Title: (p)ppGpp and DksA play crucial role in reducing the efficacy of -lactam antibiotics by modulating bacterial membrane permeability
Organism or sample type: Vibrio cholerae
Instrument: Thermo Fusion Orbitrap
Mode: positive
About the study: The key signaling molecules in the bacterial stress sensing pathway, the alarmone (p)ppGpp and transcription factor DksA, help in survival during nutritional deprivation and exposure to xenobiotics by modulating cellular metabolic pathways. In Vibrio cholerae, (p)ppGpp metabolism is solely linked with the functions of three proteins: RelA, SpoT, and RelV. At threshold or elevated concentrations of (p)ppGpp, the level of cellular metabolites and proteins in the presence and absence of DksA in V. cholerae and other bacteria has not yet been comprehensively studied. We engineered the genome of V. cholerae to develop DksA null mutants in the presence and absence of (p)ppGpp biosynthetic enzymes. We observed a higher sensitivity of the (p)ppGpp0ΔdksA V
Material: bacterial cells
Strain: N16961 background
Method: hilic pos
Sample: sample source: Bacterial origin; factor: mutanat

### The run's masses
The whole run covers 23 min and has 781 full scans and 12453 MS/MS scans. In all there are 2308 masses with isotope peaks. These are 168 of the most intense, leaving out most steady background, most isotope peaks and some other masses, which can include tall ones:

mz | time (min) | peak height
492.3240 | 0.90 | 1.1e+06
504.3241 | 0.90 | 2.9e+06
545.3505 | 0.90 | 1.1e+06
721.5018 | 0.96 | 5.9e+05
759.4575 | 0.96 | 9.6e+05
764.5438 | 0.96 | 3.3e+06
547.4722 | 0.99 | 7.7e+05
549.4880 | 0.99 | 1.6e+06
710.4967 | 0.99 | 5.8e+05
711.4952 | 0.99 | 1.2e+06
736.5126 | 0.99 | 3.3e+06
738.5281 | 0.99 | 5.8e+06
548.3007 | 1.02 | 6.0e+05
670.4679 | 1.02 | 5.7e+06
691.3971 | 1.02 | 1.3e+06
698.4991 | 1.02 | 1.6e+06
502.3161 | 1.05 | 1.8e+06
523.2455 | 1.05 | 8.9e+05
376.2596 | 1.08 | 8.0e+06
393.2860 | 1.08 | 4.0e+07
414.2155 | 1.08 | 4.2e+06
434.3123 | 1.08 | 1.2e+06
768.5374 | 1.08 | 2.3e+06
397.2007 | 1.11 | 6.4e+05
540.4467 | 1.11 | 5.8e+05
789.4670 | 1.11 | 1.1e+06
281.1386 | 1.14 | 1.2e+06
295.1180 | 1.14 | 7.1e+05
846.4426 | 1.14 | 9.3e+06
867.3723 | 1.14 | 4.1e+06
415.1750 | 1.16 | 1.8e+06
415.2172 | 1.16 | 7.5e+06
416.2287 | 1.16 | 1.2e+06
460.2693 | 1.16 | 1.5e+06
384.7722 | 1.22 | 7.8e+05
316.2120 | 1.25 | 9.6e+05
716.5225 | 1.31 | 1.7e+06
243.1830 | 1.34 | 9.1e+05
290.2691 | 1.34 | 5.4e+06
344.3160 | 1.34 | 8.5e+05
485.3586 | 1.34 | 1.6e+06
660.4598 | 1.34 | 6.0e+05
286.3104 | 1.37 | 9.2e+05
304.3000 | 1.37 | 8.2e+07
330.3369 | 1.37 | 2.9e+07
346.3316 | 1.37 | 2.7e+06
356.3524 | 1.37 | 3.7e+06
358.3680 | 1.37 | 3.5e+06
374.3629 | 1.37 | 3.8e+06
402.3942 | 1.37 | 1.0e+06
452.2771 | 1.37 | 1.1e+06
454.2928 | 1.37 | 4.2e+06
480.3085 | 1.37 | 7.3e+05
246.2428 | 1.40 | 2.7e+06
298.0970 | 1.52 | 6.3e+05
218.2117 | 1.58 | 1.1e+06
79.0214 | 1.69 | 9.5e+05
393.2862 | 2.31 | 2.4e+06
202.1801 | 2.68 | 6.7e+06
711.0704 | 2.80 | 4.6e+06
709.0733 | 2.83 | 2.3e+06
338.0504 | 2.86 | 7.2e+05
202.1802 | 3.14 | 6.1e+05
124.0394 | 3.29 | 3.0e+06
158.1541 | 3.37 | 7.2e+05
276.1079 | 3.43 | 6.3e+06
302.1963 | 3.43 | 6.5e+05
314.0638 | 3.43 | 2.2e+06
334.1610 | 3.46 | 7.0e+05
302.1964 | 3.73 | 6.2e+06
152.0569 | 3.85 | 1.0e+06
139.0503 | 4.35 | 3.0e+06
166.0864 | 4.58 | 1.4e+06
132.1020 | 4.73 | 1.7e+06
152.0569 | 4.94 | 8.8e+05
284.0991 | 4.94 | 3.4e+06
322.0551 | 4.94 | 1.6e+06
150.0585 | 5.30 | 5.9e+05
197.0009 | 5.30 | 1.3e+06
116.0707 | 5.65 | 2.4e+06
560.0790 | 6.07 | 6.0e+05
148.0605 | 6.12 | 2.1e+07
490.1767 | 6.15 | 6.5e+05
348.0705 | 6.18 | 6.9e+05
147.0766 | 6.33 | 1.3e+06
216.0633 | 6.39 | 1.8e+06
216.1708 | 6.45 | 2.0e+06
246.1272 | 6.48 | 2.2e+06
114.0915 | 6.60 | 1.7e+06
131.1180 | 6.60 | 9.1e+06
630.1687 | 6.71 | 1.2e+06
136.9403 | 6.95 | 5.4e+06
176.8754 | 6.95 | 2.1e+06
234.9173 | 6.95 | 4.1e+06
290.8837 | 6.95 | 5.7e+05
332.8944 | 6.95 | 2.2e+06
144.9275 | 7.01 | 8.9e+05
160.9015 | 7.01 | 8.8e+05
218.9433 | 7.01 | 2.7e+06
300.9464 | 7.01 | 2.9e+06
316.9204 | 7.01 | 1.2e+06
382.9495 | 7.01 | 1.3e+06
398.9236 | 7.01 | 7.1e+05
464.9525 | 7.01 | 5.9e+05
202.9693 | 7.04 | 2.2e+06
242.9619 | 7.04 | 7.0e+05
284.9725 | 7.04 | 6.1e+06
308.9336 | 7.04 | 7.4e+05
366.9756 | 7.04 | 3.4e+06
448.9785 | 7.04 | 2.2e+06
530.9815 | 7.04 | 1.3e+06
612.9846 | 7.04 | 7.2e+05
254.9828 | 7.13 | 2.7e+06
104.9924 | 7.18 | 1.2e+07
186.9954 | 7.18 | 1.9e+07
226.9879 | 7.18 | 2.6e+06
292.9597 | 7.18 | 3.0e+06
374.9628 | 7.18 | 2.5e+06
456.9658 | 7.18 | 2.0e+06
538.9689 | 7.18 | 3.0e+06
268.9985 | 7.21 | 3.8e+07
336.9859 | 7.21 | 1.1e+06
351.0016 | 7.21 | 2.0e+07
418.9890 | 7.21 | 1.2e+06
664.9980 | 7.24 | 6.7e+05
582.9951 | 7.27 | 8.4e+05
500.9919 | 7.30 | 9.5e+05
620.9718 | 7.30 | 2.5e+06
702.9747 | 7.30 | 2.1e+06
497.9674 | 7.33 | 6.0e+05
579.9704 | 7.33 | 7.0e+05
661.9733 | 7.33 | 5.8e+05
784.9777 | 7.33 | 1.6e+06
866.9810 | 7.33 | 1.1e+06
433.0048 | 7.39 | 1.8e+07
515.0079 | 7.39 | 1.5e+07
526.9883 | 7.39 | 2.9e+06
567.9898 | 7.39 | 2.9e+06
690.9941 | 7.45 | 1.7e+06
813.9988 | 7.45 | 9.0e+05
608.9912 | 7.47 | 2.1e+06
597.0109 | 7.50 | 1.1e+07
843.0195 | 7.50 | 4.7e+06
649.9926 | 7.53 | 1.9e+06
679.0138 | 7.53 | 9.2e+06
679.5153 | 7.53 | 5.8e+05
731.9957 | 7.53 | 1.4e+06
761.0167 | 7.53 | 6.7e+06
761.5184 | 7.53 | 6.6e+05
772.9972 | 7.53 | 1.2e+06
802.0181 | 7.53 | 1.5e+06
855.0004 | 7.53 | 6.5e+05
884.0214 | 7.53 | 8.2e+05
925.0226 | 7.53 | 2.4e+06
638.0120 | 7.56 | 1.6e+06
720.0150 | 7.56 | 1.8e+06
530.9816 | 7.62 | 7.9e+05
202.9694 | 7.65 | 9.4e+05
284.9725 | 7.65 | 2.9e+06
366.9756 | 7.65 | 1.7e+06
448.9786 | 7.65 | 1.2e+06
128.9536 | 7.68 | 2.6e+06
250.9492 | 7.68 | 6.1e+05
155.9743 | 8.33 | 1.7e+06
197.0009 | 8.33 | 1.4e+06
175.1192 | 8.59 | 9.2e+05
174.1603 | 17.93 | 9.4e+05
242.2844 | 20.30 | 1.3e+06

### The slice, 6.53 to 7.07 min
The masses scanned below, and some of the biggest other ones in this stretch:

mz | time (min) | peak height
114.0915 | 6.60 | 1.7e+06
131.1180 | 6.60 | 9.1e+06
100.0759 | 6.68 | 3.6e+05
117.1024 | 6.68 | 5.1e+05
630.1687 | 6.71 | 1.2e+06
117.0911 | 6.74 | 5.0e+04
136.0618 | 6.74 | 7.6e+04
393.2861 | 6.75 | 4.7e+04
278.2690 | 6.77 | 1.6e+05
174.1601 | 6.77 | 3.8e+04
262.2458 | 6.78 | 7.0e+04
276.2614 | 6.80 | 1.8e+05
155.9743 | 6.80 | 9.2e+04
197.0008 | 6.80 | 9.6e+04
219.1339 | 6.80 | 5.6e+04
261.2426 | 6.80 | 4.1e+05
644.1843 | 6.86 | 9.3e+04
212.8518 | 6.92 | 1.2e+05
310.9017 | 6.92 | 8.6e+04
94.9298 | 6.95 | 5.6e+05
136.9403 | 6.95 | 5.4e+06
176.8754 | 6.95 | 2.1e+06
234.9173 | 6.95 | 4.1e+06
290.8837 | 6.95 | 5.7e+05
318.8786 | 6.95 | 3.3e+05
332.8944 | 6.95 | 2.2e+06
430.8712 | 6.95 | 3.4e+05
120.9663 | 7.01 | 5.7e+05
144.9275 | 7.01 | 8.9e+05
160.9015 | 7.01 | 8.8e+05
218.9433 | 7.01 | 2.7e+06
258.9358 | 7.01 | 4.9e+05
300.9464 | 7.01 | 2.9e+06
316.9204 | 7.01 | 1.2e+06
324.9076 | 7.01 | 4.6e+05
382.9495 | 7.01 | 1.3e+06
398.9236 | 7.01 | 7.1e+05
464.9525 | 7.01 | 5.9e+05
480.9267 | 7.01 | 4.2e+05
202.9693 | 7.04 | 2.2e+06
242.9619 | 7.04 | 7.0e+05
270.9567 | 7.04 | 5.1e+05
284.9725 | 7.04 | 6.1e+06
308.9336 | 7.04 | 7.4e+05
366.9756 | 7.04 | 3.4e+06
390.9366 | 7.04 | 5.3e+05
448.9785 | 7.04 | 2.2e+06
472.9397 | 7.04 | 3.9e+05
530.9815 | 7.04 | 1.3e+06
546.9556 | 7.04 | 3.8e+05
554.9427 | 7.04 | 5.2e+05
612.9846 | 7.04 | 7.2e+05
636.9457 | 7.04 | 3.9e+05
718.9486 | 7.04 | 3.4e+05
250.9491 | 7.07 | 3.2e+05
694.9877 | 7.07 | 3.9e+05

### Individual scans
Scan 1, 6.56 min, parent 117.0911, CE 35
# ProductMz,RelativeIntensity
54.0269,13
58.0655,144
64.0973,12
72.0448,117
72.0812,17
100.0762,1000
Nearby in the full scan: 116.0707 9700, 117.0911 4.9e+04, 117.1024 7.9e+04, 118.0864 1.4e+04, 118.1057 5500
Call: Tentative composition C6H13O2+. Possibly formed in the source. Much of the strong signal is not assigned to this ion. The spectrum may be mixed.

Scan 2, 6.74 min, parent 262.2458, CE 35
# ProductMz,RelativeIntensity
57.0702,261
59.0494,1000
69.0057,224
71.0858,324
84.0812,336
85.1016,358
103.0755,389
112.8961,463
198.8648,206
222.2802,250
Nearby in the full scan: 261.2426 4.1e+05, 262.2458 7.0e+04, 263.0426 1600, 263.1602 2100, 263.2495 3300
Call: Unknown.

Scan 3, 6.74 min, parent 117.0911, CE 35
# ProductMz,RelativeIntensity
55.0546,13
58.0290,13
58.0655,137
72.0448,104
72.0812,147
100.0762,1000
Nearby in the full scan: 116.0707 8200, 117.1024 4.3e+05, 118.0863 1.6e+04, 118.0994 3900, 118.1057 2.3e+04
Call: Tentative composition C6H13O2+. Possibly formed in the source. Much of the strong signal is not assigned to this ion. The spectrum may be mixed.

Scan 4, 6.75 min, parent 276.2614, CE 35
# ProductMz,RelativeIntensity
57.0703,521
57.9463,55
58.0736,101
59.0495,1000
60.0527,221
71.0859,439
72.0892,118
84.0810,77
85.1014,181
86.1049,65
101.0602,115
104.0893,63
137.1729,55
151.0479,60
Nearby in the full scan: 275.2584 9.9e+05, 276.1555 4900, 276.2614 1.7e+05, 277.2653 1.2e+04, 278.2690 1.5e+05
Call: C16H35O3+; most likely C16H34O3 as [M+H]+. No structure assigned. The selected precursor is its M+1 isotope peak. (p = 0.92)

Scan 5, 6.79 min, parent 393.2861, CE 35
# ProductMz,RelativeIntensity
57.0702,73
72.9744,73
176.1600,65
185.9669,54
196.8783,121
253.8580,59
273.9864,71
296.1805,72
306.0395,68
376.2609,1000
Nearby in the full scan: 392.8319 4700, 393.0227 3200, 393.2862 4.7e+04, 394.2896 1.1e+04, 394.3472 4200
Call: Tentatively CC(C)(C)C(=O)Nc1cc(NC(=O)C(C)(C)C)cc(NC(=O)C(C)(C)C)c1 (C21H33N3O3, [M+NH4]+). This scan alone may not settle the call. (p = 0.56).
Fragment ions: 57.0702 C4H9+; 376.2609 C21H34N3O3+ loss of NH3
Possible structures for C21H33N3O3 [M+NH4]+ (probability): 0.56 CC(C)(C)C(=O)Nc1cc(NC(=O)C(C)(C)C)cc(NC(=O)C(C)(C)C)c1; 0.44 other

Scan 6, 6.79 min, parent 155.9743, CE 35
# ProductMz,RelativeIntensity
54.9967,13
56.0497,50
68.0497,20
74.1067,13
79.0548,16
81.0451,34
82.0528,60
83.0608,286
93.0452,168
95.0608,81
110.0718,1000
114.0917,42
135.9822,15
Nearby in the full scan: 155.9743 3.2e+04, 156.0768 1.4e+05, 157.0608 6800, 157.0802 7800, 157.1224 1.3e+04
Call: Unknown. The spectrum may be mixed.

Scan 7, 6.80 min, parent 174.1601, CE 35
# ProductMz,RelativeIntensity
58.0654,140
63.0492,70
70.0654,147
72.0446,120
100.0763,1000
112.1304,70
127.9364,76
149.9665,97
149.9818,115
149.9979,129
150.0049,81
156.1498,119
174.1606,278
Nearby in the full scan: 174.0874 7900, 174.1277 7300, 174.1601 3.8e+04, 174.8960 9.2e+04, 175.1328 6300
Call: C8H20N3O+; most likely C8H19N3O as [M+H]+. No structure assigned. (p = 0.86) Likely class: Carboxylic acids and derivatives. The spectrum may be mixed.
Fragment ions: 58.0654 C3H8N+ loss of C5H12N2O; 70.0654 C4H8N+ loss of C4H12N2O; 72.0446 C3H6NO+ loss of C5H14N2; 100.0763 C5H10NO+ loss of C3H10N2; 156.1498 C8H18N3+ loss of H2O; 174.1606 precursor
Possible structures for C8H19N3O [M+H]+ (probability): 0.17 N-[3-(3-aminopropylamino)propyl]acetamide, CC(=O)NCCCNCCCN; 0.83 other

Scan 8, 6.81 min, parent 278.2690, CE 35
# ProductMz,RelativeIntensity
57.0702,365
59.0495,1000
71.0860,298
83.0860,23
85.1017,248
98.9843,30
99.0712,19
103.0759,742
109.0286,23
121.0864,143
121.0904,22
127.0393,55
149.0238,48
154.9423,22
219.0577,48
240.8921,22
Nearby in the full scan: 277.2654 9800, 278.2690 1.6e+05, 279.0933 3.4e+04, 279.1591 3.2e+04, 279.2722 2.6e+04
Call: Tentatively 1-[2-(2-methoxyethoxy)ethoxy]decane, CCCCCCCCCCOCCOCCOC or a related isomer (C15H32O3, [M+NH4]+). (p = 0.52). Likely class: Organooxygen compounds.
Fragment ions: 57.0702 C4H9+; 59.0495 C3H7O+; 71.0860 C5H11+; 85.1017 C6H13+; 103.0759 C5H11O2+; 121.0864 C5H13O3+ loss of C10H23N

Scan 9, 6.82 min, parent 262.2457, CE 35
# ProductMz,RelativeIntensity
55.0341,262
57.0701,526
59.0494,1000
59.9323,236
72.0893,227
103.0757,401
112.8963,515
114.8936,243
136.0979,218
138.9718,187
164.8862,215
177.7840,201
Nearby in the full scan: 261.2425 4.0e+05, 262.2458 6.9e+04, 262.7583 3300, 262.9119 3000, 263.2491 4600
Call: Composition C15H33O3+; not identified further. The selected precursor is its M+1 isotope peak.

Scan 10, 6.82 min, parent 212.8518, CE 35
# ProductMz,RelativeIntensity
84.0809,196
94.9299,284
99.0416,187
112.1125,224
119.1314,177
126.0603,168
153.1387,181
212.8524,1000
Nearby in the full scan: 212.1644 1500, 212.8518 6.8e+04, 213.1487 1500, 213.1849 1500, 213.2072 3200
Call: Reads as inorganic or metal-containing ion. This scan alone may not settle the call. (p = 0.78)

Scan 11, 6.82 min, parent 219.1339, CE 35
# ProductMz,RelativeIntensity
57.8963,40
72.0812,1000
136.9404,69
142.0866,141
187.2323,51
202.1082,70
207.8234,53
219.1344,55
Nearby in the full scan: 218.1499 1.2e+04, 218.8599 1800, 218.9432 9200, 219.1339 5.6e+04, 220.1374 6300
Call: Composition C9H19N2O4+; not identified further. (p = 0.96).
Fragment ions: 72.0812 C4H10N+ loss of C5H9NO4; 142.0866 C7H12NO2+ loss of C2H7NO2; 202.1082 C9H16NO4+ loss of NH3; 219.1344 precursor

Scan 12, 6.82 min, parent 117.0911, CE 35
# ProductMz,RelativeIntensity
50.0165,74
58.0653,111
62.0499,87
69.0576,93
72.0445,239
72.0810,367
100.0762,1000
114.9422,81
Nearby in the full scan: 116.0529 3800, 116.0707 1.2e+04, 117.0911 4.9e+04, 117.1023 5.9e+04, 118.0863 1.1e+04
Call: Tentative composition C6H13O2+. Possibly formed in the source. Much of the strong signal is not assigned to this ion. The spectrum may be mixed.

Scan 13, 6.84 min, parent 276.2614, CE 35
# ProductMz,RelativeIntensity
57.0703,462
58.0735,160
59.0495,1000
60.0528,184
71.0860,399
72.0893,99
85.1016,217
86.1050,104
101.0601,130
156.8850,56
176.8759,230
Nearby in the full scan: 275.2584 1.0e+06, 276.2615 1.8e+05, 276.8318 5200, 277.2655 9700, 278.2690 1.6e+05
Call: C16H35O3+; most likely C16H34O3 as [M+H]+. No structure assigned. The selected precursor is its M+1 isotope peak. (p = 0.90)

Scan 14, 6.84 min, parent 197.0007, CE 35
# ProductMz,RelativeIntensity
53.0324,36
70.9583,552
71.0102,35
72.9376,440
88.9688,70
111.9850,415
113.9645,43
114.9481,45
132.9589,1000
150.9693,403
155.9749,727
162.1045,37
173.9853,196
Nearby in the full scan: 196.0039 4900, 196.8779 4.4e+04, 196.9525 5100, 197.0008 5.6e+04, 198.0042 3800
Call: Reads as inorganic or metal-containing ion. (p = 0.80)

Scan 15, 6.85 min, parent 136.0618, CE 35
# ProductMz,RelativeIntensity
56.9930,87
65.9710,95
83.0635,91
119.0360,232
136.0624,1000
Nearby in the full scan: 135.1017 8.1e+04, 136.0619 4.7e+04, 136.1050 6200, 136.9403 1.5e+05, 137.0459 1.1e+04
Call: Composition C5H6N5+; not identified further.

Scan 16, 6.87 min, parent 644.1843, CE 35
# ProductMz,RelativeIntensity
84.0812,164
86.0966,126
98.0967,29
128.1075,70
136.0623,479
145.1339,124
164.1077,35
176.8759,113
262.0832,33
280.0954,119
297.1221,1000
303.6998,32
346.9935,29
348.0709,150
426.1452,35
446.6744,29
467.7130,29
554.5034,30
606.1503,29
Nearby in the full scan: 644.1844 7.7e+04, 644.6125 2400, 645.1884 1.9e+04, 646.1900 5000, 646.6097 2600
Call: Not annotated.

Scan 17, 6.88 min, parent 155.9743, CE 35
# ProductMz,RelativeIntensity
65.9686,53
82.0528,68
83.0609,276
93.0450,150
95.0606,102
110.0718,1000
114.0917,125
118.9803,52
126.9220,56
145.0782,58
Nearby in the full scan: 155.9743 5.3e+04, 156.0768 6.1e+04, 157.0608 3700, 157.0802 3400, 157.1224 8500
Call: Unassigned. The spectrum may be mixed.

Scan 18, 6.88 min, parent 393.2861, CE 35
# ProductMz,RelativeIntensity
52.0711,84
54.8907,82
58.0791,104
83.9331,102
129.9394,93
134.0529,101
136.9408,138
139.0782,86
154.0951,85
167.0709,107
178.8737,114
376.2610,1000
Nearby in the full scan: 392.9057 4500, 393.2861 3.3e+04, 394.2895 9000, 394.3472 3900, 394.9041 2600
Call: Tentatively CC(C)(C)C(=O)Nc1cc(NC(=O)C(C)(C)C)cc(NC(=O)C(C)(C)C)c1 (C21H33N3O3, [M+NH4]+). (p = 0.55). Likely class: Benzene and substituted derivatives. This scan alone may not settle the call.
Fragment ions: 167.0709 C9H11O3+; 376.2610 C21H34N3O3+ loss of NH3
Possible structures for C21H33N3O3 [M+NH4]+ (probability): 0.55 CC(C)(C)C(=O)Nc1cc(NC(=O)C(C)(C)C)cc(NC(=O)C(C)(C)C)c1; 0.45 other

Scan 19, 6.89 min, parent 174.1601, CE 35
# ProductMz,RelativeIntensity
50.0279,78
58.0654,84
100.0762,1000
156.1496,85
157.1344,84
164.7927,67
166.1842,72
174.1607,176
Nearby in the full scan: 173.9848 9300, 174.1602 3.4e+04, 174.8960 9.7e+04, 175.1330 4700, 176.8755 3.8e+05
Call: Tentatively N-[3-(3-aminopropylamino)propyl]acetamide, CC(=O)NCCCNCCCN or a related isomer (C8H19N3O, [M+H]+). (p = 0.52) Likely class: Carboxylic acids and derivatives. The spectrum may be mixed.
Fragment ions: 58.0654 C3H8N+ loss of C5H12N2O; 100.0762 C5H10NO+ loss of C3H10N2; 156.1496 C8H18N3+ loss of H2O; 157.1344 C8H17N2O+ loss of NH3; 174.1607 precursor
Possible structures for C8H19N3O [M+H]+ (probability): 0.38 N-[3-(3-aminopropylamino)propyl]acetamide, CC(=O)NCCCNCCCN; 0.62 other

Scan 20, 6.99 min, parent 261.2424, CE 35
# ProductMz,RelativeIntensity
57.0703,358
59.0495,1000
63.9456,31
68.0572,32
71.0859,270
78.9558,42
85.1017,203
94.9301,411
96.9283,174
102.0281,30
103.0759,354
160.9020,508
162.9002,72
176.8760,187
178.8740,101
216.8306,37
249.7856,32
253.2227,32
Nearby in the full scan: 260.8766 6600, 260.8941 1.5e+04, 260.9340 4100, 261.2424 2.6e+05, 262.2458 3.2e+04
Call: Tentatively 1-[2-(2-methoxyethoxy)ethoxy]decane, CCCCCCCCCCOCCOCCOC or a related isomer (C15H32O3, [M+H]+). (p = 0.57). Likely class: Organooxygen compounds. This scan alone may not settle the call.
Fragment ions: 57.0703 C4H9+; 59.0495 C3H7O+; 71.0859 C5H11+ loss of C10H22O3; 85.1017 C6H13+ loss of C9H20O3; 103.0759 C5H11O2+ loss of C10H22O

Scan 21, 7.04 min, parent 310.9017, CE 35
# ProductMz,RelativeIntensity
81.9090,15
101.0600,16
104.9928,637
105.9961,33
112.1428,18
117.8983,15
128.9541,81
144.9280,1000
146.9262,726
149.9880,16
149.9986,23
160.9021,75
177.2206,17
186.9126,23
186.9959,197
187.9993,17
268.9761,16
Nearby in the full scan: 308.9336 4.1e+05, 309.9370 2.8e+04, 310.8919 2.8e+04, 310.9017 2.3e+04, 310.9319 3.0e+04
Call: Reads as inorganic or metal-containing ion. This scan alone may not settle the call. (p = 0.78) The spectrum may be mixed.

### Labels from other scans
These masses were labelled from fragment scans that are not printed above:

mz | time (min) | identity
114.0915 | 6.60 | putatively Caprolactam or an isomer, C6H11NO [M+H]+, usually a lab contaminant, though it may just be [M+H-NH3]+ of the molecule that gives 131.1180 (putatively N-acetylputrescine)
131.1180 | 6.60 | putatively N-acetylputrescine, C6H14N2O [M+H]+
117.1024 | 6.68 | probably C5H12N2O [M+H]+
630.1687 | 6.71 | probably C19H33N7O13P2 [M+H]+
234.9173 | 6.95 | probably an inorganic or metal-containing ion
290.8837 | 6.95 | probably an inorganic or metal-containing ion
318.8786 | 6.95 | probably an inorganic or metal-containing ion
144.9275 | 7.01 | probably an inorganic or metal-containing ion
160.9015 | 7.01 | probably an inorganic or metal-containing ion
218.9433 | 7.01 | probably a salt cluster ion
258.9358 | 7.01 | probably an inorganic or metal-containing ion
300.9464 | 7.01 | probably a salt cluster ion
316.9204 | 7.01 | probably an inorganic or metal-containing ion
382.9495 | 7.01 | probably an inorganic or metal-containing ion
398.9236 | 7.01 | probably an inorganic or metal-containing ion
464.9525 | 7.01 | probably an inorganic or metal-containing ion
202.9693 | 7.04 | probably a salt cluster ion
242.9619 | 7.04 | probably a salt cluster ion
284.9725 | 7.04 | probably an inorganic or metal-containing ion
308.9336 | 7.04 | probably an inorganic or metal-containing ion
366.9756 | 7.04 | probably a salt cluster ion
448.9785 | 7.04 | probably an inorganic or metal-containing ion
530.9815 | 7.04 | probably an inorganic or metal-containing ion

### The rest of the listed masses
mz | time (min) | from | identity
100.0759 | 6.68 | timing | probably [M+H-NH3]+ of the molecule that gives 117.1024 (C5H12N2O)
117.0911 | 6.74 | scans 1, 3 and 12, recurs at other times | tentatively C6H13O2+ (the spectrum may be mixed) (perhaps background, or a peak's tail)
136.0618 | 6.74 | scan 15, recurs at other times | probably C5H6N5+ (perhaps background, or a peak's tail)
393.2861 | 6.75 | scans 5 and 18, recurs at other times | tentatively CC(C)(C)C(=O)Nc1cc(NC(=O)C(C)(C)C)cc(NC(=O)C(C)(C)C)c1, C21H33N3O3 [M+NH4]+, usually a lab contaminant (perhaps background, or a peak's tail)
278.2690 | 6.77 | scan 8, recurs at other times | tentatively 1-[2-(2-methoxyethoxy)ethoxy]decane or an isomer, C15H32O3 [M+NH4]+, usually a lab contaminant (perhaps background, or a peak's tail)
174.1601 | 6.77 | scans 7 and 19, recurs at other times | tentatively N-[3-(3-aminopropylamino)propyl]acetamide or an isomer, C8H19N3O [M+H]+ (the spectrum may be mixed) (perhaps background, or a peak's tail)
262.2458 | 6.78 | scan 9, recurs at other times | perhaps an isotope peak of C15H33O3+ (perhaps background, or a peak's tail)
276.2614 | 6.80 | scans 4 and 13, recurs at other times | perhaps an isotope peak of C16H35O3+ (perhaps background, or a peak's tail)
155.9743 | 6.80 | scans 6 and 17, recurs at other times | unknown (perhaps background, or a peak's tail)
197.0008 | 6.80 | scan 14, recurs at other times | probably an inorganic or metal-containing ion (perhaps background, or a peak's tail)
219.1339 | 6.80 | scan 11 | C9H19N2O4+
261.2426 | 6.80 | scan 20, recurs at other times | tentatively 1-[2-(2-methoxyethoxy)ethoxy]decane or an isomer, C15H32O3 [M+H]+, usually a lab contaminant (perhaps background, or a peak's tail)
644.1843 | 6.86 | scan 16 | unknown
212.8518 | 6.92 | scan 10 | probably an inorganic or metal-containing ion
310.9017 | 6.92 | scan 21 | probably an inorganic or metal-containing ion
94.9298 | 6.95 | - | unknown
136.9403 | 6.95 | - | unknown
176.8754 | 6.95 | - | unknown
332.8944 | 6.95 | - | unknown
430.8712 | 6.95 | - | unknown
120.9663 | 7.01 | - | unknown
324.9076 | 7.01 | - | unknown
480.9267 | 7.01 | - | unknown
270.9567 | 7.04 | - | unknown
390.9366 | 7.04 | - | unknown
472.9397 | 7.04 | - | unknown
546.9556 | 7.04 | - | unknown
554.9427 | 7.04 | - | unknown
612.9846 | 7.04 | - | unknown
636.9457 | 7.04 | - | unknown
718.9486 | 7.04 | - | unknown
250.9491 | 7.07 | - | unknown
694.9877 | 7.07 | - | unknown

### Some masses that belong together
- At 6.68 min, 2 masses probably come from one molecule, C5H12N2O: 117.1024 [M+H]+ and 100.0759 [M+H-NH3]+.